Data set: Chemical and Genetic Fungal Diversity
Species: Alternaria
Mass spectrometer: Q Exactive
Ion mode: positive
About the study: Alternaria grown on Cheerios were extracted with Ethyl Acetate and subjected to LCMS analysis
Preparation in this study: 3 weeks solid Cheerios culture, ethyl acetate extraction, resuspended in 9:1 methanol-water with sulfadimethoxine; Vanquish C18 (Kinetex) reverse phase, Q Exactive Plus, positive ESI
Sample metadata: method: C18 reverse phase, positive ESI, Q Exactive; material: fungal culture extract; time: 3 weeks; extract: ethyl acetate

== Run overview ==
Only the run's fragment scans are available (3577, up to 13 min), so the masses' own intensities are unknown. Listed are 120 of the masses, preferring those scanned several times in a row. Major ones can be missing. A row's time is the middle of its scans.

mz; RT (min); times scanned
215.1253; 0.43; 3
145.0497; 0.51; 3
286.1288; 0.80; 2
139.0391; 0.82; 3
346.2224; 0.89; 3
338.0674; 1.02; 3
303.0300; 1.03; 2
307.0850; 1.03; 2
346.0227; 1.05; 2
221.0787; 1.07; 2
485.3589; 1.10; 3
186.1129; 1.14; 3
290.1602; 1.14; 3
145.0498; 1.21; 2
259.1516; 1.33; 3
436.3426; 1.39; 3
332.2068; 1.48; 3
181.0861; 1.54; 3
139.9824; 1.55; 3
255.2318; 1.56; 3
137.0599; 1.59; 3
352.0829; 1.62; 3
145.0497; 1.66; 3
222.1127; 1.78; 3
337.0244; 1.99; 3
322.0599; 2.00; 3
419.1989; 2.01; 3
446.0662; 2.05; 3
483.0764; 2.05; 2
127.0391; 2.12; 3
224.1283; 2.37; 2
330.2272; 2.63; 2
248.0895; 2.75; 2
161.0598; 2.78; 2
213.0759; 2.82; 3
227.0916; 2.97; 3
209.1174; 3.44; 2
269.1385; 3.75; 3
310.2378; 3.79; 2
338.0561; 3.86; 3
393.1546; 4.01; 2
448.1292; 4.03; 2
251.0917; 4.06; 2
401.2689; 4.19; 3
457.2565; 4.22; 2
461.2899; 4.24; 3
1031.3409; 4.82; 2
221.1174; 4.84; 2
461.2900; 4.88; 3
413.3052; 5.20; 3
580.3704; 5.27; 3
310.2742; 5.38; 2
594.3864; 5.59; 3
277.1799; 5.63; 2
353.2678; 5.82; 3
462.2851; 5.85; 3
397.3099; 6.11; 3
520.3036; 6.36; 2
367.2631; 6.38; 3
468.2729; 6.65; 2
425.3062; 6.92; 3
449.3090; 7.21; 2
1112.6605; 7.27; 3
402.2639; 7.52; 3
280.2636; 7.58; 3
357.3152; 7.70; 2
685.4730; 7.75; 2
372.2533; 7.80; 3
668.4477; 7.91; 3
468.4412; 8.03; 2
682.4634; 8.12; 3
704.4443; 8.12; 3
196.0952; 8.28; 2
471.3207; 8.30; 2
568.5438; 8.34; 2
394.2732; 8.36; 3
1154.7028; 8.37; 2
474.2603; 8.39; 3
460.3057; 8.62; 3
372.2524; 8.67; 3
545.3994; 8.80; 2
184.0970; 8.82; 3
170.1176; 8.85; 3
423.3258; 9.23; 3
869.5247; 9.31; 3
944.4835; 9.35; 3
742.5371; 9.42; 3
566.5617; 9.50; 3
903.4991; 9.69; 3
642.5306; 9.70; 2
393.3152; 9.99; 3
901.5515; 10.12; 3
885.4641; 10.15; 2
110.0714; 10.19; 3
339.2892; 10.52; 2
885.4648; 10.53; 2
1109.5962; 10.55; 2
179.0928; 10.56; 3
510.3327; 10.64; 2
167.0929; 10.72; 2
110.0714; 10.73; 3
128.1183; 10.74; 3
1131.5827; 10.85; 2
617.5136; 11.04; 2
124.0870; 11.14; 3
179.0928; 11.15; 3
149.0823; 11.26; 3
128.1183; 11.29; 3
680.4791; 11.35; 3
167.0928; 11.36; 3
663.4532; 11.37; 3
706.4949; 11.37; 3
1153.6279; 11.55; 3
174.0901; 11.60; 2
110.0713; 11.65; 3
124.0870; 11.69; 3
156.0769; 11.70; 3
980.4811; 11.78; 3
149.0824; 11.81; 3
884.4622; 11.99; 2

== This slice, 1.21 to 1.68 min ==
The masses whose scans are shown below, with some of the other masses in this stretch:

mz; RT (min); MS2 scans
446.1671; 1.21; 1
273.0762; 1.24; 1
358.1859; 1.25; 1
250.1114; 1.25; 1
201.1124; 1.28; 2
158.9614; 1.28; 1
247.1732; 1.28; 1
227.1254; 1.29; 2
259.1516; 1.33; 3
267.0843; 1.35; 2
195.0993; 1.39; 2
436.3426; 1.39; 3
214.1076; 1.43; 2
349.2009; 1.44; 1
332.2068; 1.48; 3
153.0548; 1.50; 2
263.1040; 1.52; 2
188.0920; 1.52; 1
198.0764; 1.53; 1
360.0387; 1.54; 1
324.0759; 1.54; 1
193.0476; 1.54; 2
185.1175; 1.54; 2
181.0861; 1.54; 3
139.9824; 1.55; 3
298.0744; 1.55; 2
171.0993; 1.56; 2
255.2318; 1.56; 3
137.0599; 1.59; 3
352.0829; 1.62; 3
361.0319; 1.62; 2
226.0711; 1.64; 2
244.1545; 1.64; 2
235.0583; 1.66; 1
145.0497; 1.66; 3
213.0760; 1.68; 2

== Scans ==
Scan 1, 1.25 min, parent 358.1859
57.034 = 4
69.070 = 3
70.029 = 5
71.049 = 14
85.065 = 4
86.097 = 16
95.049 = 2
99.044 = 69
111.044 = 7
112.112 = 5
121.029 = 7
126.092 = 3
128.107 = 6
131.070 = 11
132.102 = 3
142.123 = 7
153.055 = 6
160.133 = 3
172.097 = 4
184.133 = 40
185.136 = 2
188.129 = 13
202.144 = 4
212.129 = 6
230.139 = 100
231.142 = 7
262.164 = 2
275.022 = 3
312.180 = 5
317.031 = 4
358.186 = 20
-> Composition C17H28NO7+; not identified further. Estimated probability 0.97.
Fragment ions:
- 70.029 = C3H4NO+
- 71.049 = C4H7O+
- 85.065 = C5H9O+
- 86.097 = C5H12N+
- 99.044 = C5H7O2+
- 111.044 = C6H7O2+
- 112.112 = C7H14N+
- 121.029 = C7H5O2+
- 128.107 = C7H14NO+
- 131.070 = C6H11O3+
- 142.123 = C8H16NO+
- 153.055 = C8H9O3+
- 172.097 = C8H14NO3+
- 184.133 = C10H18NO2+
- 188.129 = C9H18NO3+
- 202.144 = C10H20NO3+
- 212.129 = C11H18NO3+
- 230.139 = C11H20NO4+
- 312.180 = C16H26NO5+
- 358.186 = C17H28NO7+ (precursor)

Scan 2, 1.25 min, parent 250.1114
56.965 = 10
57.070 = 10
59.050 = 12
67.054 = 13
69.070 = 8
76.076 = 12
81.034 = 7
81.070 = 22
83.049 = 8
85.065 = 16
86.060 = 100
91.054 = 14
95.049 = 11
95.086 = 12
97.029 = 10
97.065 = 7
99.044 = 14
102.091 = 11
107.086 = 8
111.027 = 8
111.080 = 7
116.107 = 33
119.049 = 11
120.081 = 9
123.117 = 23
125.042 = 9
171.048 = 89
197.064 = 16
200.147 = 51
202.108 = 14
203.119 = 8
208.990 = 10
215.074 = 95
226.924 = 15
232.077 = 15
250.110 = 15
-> Composition C10H20NO4S+; not identified further. Estimated probability 0.93.
Fragment ions:
- 57.070 = C4H9+
- 59.050 = C3H7O+
- 67.054 = C5H7+
- 69.070 = C5H9+
- 81.034 = C5H5O+
- 81.070 = C6H9+
- 83.049 = C5H7O+
- 85.065 = C5H9O+
- 91.054 = C7H7+
- 95.049 = C6H7O+
- 95.086 = C7H11+
- 97.029 = C5H5O2+
- 97.065 = C6H9O+
- 99.044 = C5H7O2+
- 107.086 = C8H11+
- 111.027 = C6H7S+
- 111.080 = C7H11O+
- 119.049 = C8H7O+
- 123.117 = C9H15+
- 125.042 = C7H9S+
- 171.048 = C8H11O2S+
- 197.064 = C10H13O2S+
- 202.108 = C9H16NO4+
- 215.074 = C10H15O3S+
- 250.110 = C10H20NO4S+ (precursor)

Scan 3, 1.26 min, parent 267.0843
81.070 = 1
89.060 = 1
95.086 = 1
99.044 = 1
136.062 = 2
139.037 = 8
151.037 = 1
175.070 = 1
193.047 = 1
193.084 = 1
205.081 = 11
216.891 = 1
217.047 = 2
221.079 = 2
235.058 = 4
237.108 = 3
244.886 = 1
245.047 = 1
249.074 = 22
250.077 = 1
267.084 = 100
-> C11H16NaO6+; most likely C11H16O6 as [M+Na]+. No structure assigned. Estimated probability 0.93.
Fragment ions:
- 139.037 = C5H8NaO3+
- 151.037 = C6H8NaO3+
- 221.079 = C10H14NaO4+
- 235.058 = C10H12NaO5+
- 249.074 = C11H14NaO5+
- 267.084 = C11H16NaO6+ (precursor)

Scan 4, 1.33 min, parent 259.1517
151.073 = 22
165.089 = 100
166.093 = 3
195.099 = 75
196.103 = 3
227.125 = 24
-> C9H19N6O3+; most likely C9H18N6O3 as [M+H]+. No structure assigned. Estimated probability 0.97. Class: Triazines.
Fragment ions:
- 165.089 = C6H9N6+
- 195.099 = C7H11N6O+
- 227.125 = C8H15N6O2+
Structure candidates for C9H18N6O3 [M+H]+, most likely first:
- COCNc1nc(NCOC)nc(NCOC)n1 (0.45)
- COCNc1nc(N)nc(N(COC)COC)n1 (0.24)
- not listed (0.31)

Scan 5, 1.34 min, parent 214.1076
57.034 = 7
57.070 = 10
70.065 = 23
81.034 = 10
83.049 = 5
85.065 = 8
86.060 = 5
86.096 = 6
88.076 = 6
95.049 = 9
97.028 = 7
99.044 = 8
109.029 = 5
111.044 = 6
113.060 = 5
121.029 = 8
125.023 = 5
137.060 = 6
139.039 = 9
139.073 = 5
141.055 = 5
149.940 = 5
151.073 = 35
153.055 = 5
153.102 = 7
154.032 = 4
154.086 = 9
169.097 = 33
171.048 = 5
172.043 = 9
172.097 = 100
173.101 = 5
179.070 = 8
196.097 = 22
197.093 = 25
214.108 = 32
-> Composition C10H16NO4+; not identified further. Estimated probability 0.99.
Fragment ions:
- 57.034 = C3H5O+
- 57.070 = C4H9+
- 70.065 = C4H8N+
- 81.034 = C5H5O+
- 83.049 = C5H7O+
- 85.065 = C5H9O+
- 86.060 = C4H8NO+
- 86.096 = C5H12N+
- 88.076 = C4H10NO+
- 95.049 = C6H7O+
- 97.028 = C5H5O2+
- 99.044 = C5H7O2+
- 109.029 = C6H5O2+
- 111.044 = C6H7O2+
- 113.060 = C6H9O2+
- 121.029 = C7H5O2+
- 125.023 = C6H5O3+
- 137.060 = C8H9O2+
- 139.039 = C7H7O3+
- 141.055 = C7H9O3+
- 153.055 = C8H9O3+
- 154.086 = C8H12NO2+
- 172.097 = C8H14NO3+
- 179.070 = C10H11O3+
- 196.097 = C10H14NO3+
- 214.108 = C10H16NO4+ (precursor)

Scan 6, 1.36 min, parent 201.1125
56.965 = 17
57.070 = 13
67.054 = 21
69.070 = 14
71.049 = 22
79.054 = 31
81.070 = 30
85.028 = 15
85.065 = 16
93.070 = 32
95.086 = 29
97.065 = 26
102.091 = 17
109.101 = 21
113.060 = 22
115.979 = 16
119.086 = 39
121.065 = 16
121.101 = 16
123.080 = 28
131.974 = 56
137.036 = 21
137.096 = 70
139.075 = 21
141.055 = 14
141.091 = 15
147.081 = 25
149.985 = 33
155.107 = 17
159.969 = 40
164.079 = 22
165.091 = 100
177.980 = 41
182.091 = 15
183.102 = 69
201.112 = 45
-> Composition C10H17O4+; not identified further. Estimated probability 0.99.
Fragment ions:
- 57.070 = C4H9+
- 67.054 = C5H7+
- 69.070 = C5H9+
- 71.049 = C4H7O+
- 79.054 = C6H7+
- 81.070 = C6H9+
- 85.028 = C4H5O2+
- 85.065 = C5H9O+
- 93.070 = C7H9+
- 95.086 = C7H11+
- 97.065 = C6H9O+
- 109.101 = C8H13+
- 113.060 = C6H9O2+
- 119.086 = C9H11+
- 121.065 = C8H9O+
- 121.101 = C9H13+
- 123.080 = C8H11O+
- 137.096 = C9H13O+
- 139.075 = C8H11O2+
- 141.055 = C7H9O3+
- 141.091 = C8H13O2+
- 147.081 = C10H11O+
- 155.107 = C9H15O2+
- 165.091 = C10H13O2+
- 183.102 = C10H15O3+
- 201.112 = C10H17O4+ (precursor)

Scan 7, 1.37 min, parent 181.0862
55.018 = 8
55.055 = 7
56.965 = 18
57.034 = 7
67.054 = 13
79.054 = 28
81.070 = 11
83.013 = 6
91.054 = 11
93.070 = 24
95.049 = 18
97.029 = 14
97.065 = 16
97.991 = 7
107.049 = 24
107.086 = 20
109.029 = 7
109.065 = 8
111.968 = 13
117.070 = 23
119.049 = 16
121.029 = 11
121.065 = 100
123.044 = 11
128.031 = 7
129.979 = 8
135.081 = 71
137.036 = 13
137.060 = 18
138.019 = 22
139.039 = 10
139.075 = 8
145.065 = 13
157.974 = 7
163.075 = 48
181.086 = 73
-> Composition C10H13O3+; not identified further. Estimated probability 1.00.
Fragment ions:
- 55.018 = C3H3O+
- 55.055 = C4H7+
- 57.034 = C3H5O+
- 67.054 = C5H7+
- 79.054 = C6H7+
- 81.070 = C6H9+
- 83.013 = C4H3O2+
- 91.054 = C7H7+
- 93.070 = C7H9+
- 95.049 = C6H7O+
- 97.029 = C5H5O2+
- 97.065 = C6H9O+
- 107.049 = C7H7O+
- 107.086 = C8H11+
- 109.029 = C6H5O2+
- 109.065 = C7H9O+
- 117.070 = C9H9+
- 119.049 = C8H7O+
- 121.029 = C7H5O2+
- 121.065 = C8H9O+
- 123.044 = C7H7O2+
- 135.081 = C9H11O+
- 137.060 = C8H9O2+
- 139.039 = C7H7O3+
- 139.075 = C8H11O2+
- 145.065 = C10H9O+
- 163.075 = C10H11O2+
- 181.086 = C10H13O3+ (precursor)

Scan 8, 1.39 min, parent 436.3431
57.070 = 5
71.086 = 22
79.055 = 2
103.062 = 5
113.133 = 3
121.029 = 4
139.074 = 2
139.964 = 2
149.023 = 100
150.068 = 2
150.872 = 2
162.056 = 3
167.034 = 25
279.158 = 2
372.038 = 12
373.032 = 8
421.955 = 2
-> C26H46NO4+; most likely C26H42O4 as [M+NH4]+. No structure assigned. Estimated probability 0.91. Class: Benzene and substituted derivatives.
Fragment ions:
- 57.070 = C4H9+
- 71.086 = C5H11+
- 149.023 = C8H5O3+
- 167.034 = C8H7O4+
Structure candidates for C26H42O4 [M+NH4]+, most likely first:
- Dinonyl phthalate, CCCCCCCCCOC(=O)c1ccccc1C(=O)OCCCCCCCCC (0.11)
- Octyl decyl phthalate, CCCCCCCCCCOC(=O)c1ccccc1C(=O)OCCCCCCCC (0.05)
- 1-O-heptyl 2-O-undecyl benzene-1,2-dicarboxylate, CCCCCCCCCCCOC(=O)c1ccccc1C(=O)OCCCCCCC (0.04)
- bis(2-ethylheptyl) benzene-1,2-dicarboxylate, CCCCCC(CC)COC(=O)c1ccccc1C(=O)OCC(CC)CCCCC (0.03)
- not listed (0.77)

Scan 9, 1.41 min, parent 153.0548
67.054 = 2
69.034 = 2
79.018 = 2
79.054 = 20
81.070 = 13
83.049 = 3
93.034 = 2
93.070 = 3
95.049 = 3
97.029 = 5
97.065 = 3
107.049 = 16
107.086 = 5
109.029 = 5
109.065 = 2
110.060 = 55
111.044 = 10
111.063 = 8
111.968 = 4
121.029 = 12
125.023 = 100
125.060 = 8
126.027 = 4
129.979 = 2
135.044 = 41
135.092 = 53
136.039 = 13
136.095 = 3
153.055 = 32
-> Composition C8H9O3+; not identified further. Estimated probability 1.00.
Fragment ions:
- 79.054 = C6H7+
- 81.070 = C6H9+
- 97.029 = C5H5O2+
- 107.049 = C7H7O+
- 109.029 = C6H5O2+
- 111.044 = C6H7O2+
- 121.029 = C7H5O2+
- 125.023 = C6H5O3+
- 125.060 = C7H9O2+
- 135.044 = C8H7O2+
- 153.055 = C8H9O3+ (precursor)

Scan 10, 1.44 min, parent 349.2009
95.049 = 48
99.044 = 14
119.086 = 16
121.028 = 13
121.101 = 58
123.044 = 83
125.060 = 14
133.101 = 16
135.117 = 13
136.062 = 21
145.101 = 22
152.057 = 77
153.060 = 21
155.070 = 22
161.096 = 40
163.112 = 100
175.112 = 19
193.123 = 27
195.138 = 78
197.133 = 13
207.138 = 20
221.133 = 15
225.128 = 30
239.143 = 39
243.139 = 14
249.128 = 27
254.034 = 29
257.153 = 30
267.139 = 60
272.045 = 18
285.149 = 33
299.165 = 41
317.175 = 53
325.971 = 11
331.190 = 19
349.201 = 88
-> Composition C20H29O5+; not identified further. Estimated probability 0.99.
Fragment ions:
- 95.049 = C6H7O+
- 99.044 = C5H7O2+
- 119.086 = C9H11+
- 121.028 = C7H5O2+
- 121.101 = C9H13+
- 123.044 = C7H7O2+
- 125.060 = C7H9O2+
- 133.101 = C10H13+
- 135.117 = C10H15+
- 145.101 = C11H13+
- 155.070 = C8H11O3+
- 161.096 = C11H13O+
- 163.112 = C11H15O+
- 175.112 = C12H15O+
- 193.123 = C12H17O2+
- 195.138 = C12H19O2+
- 197.133 = C15H17+
- 207.138 = C13H19O2+
- 221.133 = C17H17+
- 239.143 = C17H19O+
- 243.139 = C16H19O2+
- 249.128 = C18H17O+
- 257.153 = C17H21O2+
- 267.139 = C18H19O2+
- 285.149 = C18H21O3+
- 299.165 = C19H23O3+
- 317.175 = C19H25O4+
- 331.190 = C20H27O4+
- 349.201 = C20H29O5+ (precursor)

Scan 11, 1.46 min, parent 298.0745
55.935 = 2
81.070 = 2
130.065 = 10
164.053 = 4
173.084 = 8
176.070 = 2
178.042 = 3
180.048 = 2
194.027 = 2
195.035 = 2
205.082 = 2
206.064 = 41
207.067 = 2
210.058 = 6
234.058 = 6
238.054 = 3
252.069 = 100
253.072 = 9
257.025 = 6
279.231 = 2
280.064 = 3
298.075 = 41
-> C13H16NO5S+; most likely C13H15NO5S as [M+H]+. No structure assigned. Estimated probability 0.90.
Fragment ions:
- 130.065 = C9H8N+
- 164.053 = C9H10NS+
- 206.064 = C11H12NOS+
- 210.058 = C10H12NO2S+
- 234.058 = C12H12NO2S+
- 252.069 = C12H14NO3S+
- 298.075 = C13H16NO5S+ (precursor)

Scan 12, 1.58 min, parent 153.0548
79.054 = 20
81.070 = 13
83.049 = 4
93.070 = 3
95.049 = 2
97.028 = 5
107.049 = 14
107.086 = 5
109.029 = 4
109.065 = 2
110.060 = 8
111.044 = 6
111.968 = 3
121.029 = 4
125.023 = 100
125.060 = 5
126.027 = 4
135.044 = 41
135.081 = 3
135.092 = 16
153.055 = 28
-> Composition C8H9O3+; not identified further. Estimated probability 1.00.
Fragment ions:
- 79.054 = C6H7+
- 81.070 = C6H9+
- 97.028 = C5H5O2+
- 107.049 = C7H7O+
- 109.029 = C6H5O2+
- 111.044 = C6H7O2+
- 125.023 = C6H5O3+
- 125.060 = C7H9O2+
- 135.044 = C8H7O2+
- 153.055 = C8H9O3+ (precursor)

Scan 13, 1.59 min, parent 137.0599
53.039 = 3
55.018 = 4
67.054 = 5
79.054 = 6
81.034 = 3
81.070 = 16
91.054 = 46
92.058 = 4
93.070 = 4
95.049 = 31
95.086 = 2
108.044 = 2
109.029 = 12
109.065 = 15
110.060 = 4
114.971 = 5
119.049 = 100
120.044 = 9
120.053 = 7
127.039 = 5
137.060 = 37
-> Composition C8H9O2+; not identified further. Estimated probability 1.00.
Fragment ions:
- 67.054 = C5H7+
- 79.054 = C6H7+
- 81.070 = C6H9+
- 91.054 = C7H7+
- 95.049 = C6H7O+
- 109.029 = C6H5O2+
- 109.065 = C7H9O+
- 119.049 = C8H7O+
- 137.060 = C8H9O2+ (precursor)

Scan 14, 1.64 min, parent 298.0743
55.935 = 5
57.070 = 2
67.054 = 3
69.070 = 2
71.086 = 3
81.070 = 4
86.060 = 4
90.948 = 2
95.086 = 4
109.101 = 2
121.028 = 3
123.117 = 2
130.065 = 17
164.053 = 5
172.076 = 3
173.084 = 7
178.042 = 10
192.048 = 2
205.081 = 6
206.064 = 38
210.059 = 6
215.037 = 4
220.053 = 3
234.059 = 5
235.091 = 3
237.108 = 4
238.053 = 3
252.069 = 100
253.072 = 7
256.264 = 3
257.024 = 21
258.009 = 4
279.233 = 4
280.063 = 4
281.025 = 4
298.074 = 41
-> C13H16NO5S+; most likely C13H15NO5S as [M+H]+. No structure assigned. Estimated probability 0.73.
Fragment ions:
- 130.065 = C9H8N+
- 164.053 = C9H10NS+
- 206.064 = C11H12NOS+
- 210.059 = C10H12NO2S+
- 234.059 = C12H12NO2S+
- 252.069 = C12H14NO3S+
- 298.074 = C13H16NO5S+ (precursor)

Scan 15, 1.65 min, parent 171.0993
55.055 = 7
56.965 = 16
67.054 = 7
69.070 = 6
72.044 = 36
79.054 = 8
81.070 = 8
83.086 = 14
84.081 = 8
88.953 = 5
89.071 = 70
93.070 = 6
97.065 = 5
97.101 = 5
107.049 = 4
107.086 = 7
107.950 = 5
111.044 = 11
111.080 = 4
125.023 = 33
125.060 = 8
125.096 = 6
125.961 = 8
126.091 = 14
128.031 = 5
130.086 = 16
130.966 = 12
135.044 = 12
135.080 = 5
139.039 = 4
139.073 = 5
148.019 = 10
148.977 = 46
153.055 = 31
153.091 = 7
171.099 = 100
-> By mass alone: 130.086 C6H12NO2+, 126.091 C7H12NO+, 125.060 C7H9O2+, 111.044 C6H7O2+, 97.065 C6H9O+.

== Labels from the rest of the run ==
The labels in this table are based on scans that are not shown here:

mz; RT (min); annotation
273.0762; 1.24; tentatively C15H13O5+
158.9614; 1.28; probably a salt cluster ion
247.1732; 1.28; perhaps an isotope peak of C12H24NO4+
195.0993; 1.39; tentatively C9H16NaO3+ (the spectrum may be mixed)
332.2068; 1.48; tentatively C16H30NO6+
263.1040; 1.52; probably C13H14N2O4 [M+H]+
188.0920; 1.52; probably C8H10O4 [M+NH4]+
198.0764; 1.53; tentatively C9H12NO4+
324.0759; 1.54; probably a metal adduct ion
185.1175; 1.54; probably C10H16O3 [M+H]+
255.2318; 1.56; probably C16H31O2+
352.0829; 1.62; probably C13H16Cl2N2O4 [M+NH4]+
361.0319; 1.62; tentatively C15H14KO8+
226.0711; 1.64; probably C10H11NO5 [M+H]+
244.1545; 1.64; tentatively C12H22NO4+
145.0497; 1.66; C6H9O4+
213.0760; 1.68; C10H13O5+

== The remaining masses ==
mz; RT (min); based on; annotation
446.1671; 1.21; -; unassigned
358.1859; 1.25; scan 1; C17H28NO7+
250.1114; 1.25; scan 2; C10H20NO4S+
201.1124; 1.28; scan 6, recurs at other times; C10H17O4+ (perhaps background, or a peak's tail)
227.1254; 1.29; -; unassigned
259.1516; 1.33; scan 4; probably C9H18N6O3 [M+H]+
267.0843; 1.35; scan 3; probably C11H16O6 [M+Na]+
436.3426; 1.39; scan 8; probably C26H42O4 [M+NH4]+
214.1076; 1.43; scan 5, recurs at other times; C10H16NO4+ (perhaps background, or a peak's tail)
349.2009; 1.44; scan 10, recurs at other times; C20H29O5+ (perhaps background, or a peak's tail)
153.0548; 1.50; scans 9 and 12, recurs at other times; C8H9O3+ (perhaps background, or a peak's tail)
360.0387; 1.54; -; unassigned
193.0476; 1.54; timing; probably [M+Na]+ of the molecule that gives 188.0920 (C8H10O4)
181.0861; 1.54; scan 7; C10H13O3+
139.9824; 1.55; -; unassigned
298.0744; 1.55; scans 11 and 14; probably C13H15NO5S [M+H]+
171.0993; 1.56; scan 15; unassigned
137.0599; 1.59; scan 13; C8H9O2+
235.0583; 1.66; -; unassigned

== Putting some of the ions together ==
- At 1.52 min, 2 masses probably come from one molecule, C8H10O4: 188.0920 [M+NH4]+ and 193.0476 [M+Na]+.